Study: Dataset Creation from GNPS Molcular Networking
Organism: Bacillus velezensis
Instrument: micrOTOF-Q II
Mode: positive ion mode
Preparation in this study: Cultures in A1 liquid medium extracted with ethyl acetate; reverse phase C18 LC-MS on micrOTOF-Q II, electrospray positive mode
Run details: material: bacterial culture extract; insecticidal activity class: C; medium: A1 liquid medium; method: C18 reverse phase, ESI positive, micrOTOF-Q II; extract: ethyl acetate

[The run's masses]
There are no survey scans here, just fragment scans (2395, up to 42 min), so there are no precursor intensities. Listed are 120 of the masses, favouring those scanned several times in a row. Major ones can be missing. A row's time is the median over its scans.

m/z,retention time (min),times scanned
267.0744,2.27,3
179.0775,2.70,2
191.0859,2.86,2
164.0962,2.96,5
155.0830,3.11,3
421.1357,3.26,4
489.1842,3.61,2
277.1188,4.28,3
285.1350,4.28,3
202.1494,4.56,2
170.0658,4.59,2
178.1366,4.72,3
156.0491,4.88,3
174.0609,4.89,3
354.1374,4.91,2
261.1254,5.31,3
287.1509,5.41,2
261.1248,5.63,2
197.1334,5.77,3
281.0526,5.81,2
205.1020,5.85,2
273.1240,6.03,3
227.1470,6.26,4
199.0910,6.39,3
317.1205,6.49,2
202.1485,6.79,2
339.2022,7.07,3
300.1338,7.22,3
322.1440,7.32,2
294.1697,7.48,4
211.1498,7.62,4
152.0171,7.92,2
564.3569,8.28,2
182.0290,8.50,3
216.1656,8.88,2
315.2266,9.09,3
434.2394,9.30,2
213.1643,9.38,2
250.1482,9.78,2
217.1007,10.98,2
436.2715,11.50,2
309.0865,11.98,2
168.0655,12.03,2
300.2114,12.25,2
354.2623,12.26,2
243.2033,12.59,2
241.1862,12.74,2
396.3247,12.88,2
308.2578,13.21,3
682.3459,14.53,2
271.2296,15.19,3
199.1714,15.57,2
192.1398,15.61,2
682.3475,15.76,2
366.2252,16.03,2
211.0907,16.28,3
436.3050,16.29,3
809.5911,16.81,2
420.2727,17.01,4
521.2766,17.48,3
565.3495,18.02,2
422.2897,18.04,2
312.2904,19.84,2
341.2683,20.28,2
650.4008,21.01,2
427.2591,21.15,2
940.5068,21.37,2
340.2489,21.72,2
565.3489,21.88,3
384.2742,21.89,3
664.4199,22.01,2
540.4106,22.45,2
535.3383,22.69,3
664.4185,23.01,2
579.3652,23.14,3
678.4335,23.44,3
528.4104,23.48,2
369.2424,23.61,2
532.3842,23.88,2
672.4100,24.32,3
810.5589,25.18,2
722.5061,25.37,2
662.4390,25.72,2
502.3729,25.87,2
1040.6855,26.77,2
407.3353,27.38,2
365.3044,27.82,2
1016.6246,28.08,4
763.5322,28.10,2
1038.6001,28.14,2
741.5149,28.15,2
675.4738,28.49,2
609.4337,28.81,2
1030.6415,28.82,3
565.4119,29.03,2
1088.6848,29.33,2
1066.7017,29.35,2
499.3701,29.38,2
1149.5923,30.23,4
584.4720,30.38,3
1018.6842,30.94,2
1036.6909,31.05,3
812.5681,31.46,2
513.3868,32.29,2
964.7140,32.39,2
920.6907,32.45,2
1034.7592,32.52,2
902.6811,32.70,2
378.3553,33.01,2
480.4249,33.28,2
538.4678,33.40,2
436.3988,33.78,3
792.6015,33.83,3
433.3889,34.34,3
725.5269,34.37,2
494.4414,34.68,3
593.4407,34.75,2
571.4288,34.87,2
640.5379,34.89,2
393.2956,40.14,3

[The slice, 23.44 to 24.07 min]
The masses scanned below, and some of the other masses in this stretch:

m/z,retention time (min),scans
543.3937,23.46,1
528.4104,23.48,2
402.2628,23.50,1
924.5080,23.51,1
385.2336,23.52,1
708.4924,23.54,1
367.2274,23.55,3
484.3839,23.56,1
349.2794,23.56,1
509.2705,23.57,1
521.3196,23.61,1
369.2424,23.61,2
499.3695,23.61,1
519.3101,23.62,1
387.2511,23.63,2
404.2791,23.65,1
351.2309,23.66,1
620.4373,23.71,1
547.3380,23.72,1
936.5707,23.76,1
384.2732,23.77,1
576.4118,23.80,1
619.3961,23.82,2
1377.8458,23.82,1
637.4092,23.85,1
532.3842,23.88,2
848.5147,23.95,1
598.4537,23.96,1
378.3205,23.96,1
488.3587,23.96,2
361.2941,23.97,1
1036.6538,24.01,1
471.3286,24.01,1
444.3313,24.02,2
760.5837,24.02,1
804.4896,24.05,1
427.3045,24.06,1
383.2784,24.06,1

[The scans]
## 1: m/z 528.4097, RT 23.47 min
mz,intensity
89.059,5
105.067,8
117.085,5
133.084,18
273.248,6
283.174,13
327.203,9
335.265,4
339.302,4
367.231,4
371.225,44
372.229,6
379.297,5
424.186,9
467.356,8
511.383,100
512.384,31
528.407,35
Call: Likely formula C26H54O9 ([M+NH4]+, ion C26H58NO9+). This scan alone may not settle the call.
Candidates for C26H54O9 [M+NH4]+, with the chance of each: CCCCCCCCCCOCCOCCOCCOCCOCCOCCOCCOCCO 0.43; CC(C)CCCCCCCOCCOCCOCCOCCOCCOCCOCCOCCO 0.04; CCCCCC(CCC)COCCOCCOCCOCCOCCOCCOCCOCCO 0.04; other 0.49

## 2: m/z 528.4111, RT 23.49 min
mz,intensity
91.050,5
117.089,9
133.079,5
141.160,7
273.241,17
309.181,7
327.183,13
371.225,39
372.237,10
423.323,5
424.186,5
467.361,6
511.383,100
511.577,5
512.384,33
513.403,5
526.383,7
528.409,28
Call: Likely formula C26H54O9 ([M+NH4]+, ion C26H58NO9+). This scan alone may not settle the call.
Candidates for C26H54O9 [M+NH4]+, with the chance of each: CCCCCCCCCCOCCOCCOCCOCCOCCOCCOCCOCCO 0.43; CC(C)CCCCCCCOCCOCCOCCOCCOCCOCCOCCOCCO 0.04; CCCCCC(CCC)COCCOCCOCCOCCOCCOCCOCCOCCO 0.04; other 0.49

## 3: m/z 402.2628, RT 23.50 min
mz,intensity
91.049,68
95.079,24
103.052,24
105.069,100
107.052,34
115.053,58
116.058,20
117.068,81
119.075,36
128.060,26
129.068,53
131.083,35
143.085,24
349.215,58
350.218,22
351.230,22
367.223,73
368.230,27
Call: Tentative composition C24H36NO4+.

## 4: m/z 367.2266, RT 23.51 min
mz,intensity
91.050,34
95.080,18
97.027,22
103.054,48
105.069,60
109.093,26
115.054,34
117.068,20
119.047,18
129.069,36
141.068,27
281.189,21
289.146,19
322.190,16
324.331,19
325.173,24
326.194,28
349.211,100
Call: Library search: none. Tentative formulas, best first: C22H32NaO3+, score 0.09. Neutral losses: H2O to 349.211.

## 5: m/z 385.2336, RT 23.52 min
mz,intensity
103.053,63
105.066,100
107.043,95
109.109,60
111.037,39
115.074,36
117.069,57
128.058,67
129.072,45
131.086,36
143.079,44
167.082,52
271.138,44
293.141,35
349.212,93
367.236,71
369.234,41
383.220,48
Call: Tentative composition C24H33O4+. This ion alone may not settle the call. Some main peaks are unassigned, so the spectrum may be mixed.

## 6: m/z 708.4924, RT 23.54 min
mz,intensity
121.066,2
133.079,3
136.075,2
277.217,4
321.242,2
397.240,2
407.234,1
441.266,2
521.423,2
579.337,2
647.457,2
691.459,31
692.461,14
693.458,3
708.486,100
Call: Tentative composition C36H70NO12+.

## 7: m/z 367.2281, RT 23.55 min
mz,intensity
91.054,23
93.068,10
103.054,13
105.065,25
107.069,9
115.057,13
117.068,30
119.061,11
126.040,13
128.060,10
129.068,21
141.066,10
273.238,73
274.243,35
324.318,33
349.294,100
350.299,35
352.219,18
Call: Tentative composition C24H31O3+. This scan alone may not settle the call. Some main peaks are unassigned, so the spectrum may be mixed.

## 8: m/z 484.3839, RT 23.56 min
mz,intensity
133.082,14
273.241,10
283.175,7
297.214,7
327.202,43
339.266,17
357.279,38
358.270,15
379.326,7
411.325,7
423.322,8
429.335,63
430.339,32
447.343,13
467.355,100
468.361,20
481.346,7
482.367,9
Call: Ion formula C24H54NO8+; adduct and structure open. This scan alone may not settle the call.

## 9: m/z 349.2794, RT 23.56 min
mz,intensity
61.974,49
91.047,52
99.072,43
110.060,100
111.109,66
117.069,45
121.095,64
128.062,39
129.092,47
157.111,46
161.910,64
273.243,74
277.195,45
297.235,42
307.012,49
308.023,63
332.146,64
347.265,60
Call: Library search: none. Formula: undetermined. Small ions: 121.095 C4H13N2O2+.

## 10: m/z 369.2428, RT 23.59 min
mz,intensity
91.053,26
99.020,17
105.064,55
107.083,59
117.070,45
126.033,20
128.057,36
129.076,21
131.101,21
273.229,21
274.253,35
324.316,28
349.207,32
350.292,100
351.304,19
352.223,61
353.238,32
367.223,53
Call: Tentative composition C24H33O3+. Possibly formed in the source. Some main peaks are unassigned, so the spectrum may be mixed.

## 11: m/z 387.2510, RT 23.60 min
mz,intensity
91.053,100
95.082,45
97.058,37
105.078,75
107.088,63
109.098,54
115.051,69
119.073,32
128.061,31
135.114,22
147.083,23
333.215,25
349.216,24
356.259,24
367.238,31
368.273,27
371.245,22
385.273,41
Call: Tentative composition C22H36NaO4+. Some main peaks are unassigned, so the spectrum may be mixed.

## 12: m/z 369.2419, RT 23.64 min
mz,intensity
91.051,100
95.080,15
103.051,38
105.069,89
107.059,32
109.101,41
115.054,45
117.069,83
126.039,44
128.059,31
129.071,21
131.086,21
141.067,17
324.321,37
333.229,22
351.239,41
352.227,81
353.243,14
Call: Tentative composition C24H33O3+. Possibly formed in the source. Some main peaks are unassigned, so the spectrum may be mixed.

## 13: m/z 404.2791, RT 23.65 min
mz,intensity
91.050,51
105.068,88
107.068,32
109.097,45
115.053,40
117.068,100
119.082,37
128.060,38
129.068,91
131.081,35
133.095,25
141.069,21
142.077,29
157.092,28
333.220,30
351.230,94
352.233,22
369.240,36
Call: Tentative composition C24H38NO4+.

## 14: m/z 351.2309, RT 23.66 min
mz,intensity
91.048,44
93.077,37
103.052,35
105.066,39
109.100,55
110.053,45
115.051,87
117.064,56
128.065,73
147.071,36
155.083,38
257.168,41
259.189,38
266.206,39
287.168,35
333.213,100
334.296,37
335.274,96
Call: Tentative composition C24H31O2+. Possibly formed in the source. Some main peaks are unassigned, so the spectrum may be mixed.

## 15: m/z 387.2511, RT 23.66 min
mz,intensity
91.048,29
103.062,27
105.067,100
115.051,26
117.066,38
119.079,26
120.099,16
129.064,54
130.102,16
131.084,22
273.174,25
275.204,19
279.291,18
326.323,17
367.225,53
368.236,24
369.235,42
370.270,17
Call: Tentative composition C24H35O4+. This ion alone may not settle the call. Some main peaks are unassigned, so the spectrum may be mixed.

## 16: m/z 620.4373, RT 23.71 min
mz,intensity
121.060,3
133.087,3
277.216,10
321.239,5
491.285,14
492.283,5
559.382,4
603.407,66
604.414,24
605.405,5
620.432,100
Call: Likely formula C32H58O10 ([M+NH4]+, ion C32H62NO10+).
Candidates for C32H58O10 [M+NH4]+, with the chance of each: Igepal CA, CC(C)(C)CC(C)(C)c1ccc(OCCOCCOCCOCCOCCOCCOCCOCCOCCO)cc1 0.51; other 0.49

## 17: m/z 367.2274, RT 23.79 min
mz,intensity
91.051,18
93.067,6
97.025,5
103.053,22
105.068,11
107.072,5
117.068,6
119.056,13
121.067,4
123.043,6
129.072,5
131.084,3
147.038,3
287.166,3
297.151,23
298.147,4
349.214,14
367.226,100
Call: Tentative composition C24H31O3+.

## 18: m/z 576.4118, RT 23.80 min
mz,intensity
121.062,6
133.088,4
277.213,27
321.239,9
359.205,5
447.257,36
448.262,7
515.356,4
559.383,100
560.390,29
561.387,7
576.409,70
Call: [M+NH4]+ of C30H54O9; best candidate, uncertain: Anapoe-X-114, CC(C)(C)CC(C)(C)c1ccc(OCCOCCOCCOCCOCCOCCOCCOCCO)cc1.
Candidates for C30H54O9 [M+NH4]+, with the chance of each: Anapoe-X-114, CC(C)(C)CC(C)(C)c1ccc(OCCOCCOCCOCCOCCOCCOCCOCCO)cc1 0.63; other 0.37

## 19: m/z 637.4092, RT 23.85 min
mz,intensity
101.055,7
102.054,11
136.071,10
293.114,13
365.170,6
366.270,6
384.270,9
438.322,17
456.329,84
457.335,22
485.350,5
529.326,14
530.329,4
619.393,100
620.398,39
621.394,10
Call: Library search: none. Formula: undetermined. Neutral losses: H2O to 619.393. Small ions: 102.054 C4H8NO2+.

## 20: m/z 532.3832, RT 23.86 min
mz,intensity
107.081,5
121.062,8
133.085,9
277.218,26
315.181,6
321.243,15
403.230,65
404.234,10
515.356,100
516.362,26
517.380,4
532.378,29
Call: [M+NH4]+ of C28H50O8; best candidate, uncertain: CC(C)(C)CC(C)(C)c1ccc(OCCOCCOCCOCCOCCOCCOCCO)cc1. Class: Benzene and substituted derivatives.
Candidates for C28H50O8 [M+NH4]+, with the chance of each: CC(C)(C)CC(C)(C)c1ccc(OCCOCCOCCOCCOCCOCCOCCO)cc1 0.62; CCCCCC(C)(C)c1ccc(OCCOCCOCCOCCOCCOCCOCCO)cc1 0.03; other 0.35

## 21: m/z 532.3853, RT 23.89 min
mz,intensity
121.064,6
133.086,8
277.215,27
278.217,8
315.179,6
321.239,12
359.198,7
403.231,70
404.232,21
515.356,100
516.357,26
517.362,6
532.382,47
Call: [M+NH4]+ of C28H50O8; best candidate, uncertain: CC(C)(C)CC(C)(C)c1ccc(OCCOCCOCCOCCOCCOCCOCCO)cc1.
Candidates for C28H50O8 [M+NH4]+, with the chance of each: CC(C)(C)CC(C)(C)c1ccc(OCCOCCOCCOCCOCCOCCOCCO)cc1 0.63; CCCCCC(C)(C)c1ccc(OCCOCCOCCOCCOCCOCCOCCO)cc1 0.03; other 0.34

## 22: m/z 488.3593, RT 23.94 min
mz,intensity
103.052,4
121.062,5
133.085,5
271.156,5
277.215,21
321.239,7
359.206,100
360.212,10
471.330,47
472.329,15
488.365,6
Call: Likely CC(C)(C)CC(C)(C)c1ccc(OCCOCCOCCOCCOCCOCCO)cc1 (C26H46O7, [M+NH4]+).
Candidates for C26H46O7 [M+NH4]+, with the chance of each: CC(C)(C)CC(C)(C)c1ccc(OCCOCCOCCOCCOCCOCCO)cc1 0.72; other 0.28

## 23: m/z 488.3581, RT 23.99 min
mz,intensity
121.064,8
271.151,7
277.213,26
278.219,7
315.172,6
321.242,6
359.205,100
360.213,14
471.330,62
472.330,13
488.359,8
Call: Likely CC(C)(C)CC(C)(C)c1ccc(OCCOCCOCCOCCOCCOCCO)cc1 (C26H46O7, [M+NH4]+).
Candidates for C26H46O7 [M+NH4]+, with the chance of each: CC(C)(C)CC(C)(C)c1ccc(OCCOCCOCCOCCOCCOCCO)cc1 0.73; other 0.27

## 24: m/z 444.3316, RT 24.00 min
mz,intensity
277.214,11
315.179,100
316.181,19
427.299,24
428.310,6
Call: Likely CC(C)(C)CC(C)(C)c1ccc(OCCOCCOCCOCCOCCO)cc1 (C24H42O6, [M+NH4]+).
Candidates for C24H42O6 [M+NH4]+, with the chance of each: CC(C)(C)CC(C)(C)c1ccc(OCCOCCOCCOCCOCCO)cc1 0.73; other 0.27

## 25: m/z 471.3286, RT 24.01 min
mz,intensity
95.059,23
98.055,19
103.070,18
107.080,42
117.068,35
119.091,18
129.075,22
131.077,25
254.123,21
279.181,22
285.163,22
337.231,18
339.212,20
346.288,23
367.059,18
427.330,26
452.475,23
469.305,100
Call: Appears at about the same time as scan 22, and together they fit one molecule, C26H46O7, as [M+NH4]+ there and [M+H]+ here. The ion is then C26H47O7+.

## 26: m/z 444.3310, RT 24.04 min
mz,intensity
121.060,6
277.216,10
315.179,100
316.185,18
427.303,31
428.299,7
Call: Likely CC(C)(C)CC(C)(C)c1ccc(OCCOCCOCCOCCOCCO)cc1 (C24H42O6, [M+NH4]+).
Candidates for C24H42O6 [M+NH4]+, with the chance of each: CC(C)(C)CC(C)(C)c1ccc(OCCOCCOCCOCCOCCO)cc1 0.74; other 0.26

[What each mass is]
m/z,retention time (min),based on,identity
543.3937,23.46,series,"likely an ethoxylated polymer, in a series with steps of C2H4O"
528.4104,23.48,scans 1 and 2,probably C26H54O9 [M+NH4]+
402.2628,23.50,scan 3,tentatively C24H36NO4+
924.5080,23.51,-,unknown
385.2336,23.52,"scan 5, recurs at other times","tentatively C24H33O4+ (the spectrum may be mixed) (perhaps background, or a peak's tail)"
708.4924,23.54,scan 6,tentatively C36H70NO12+
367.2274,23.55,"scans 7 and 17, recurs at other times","tentatively C24H31O3+ (the spectrum may be mixed) (perhaps background, or a peak's tail)"
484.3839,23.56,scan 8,probably C24H54NO8+
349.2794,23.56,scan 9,unknown
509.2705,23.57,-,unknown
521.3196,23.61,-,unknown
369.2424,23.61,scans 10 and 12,tentatively C24H33O3+ (the spectrum may be mixed)
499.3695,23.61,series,"likely an ethoxylated polymer, in a series with steps of C2H4O"
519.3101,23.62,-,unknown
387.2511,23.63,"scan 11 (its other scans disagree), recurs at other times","tentatively C22H36NaO4+ (the spectrum may be mixed) (perhaps background, or a peak's tail)"
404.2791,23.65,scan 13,tentatively C24H38NO4+
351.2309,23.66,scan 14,tentatively C24H31O2+ (the spectrum may be mixed)
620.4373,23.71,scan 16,"probably C32H58O10 [M+NH4]+, in a PEG-type series, so probably a contaminant"
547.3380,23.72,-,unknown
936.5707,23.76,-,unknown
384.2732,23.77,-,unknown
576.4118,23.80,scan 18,"tentatively Anapoe-X-114, C30H54O9 [M+NH4]+, usually a lab contaminant"
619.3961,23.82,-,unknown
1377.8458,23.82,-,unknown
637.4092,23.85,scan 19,unknown
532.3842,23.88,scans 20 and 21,"tentatively CC(C)(C)CC(C)(C)c1ccc(OCCOCCOCCOCCOCCOCCOCCO)cc1, C28H50O8 [M+NH4]+, usually a lab contaminant"
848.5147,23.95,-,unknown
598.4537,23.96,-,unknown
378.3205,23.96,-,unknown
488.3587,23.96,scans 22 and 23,"likely CC(C)(C)CC(C)(C)c1ccc(OCCOCCOCCOCCOCCOCCO)cc1, C26H46O7 [M+NH4]+, usually a lab contaminant"
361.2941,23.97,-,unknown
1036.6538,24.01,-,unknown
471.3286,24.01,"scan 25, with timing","probably [M+H]+ of the molecule that gives 488.3587 (C26H46O7), usually a lab contaminant"
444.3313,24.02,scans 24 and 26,"likely CC(C)(C)CC(C)(C)c1ccc(OCCOCCOCCOCCOCCO)cc1, C24H42O6 [M+NH4]+, usually a lab contaminant"
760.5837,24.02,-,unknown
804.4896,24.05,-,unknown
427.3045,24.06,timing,"probably [M+H]+ of the molecule that gives 444.3313 (likely CC(C)(C)CC(C)(C)c1ccc(OCCOCCOCCOCCOCCO)cc1), usually a lab contaminant"
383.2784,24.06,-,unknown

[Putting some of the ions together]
- At 23.96 min, 2 masses probably come from one molecule, likely CC(C)(C)CC(C)(C)c1ccc(OCCOCCOCCOCCOCCOCCO)cc1 (C26H46O7), usually a lab contaminant: 488.3587 [M+NH4]+ and 471.3286 [M+H]+.
- At 24.02 min, 2 masses probably come from one molecule, likely CC(C)(C)CC(C)(C)c1ccc(OCCOCCOCCOCCOCCO)cc1 (C24H42O6), usually a lab contaminant: 444.3313 [M+NH4]+ and 427.3045 [M+H]+.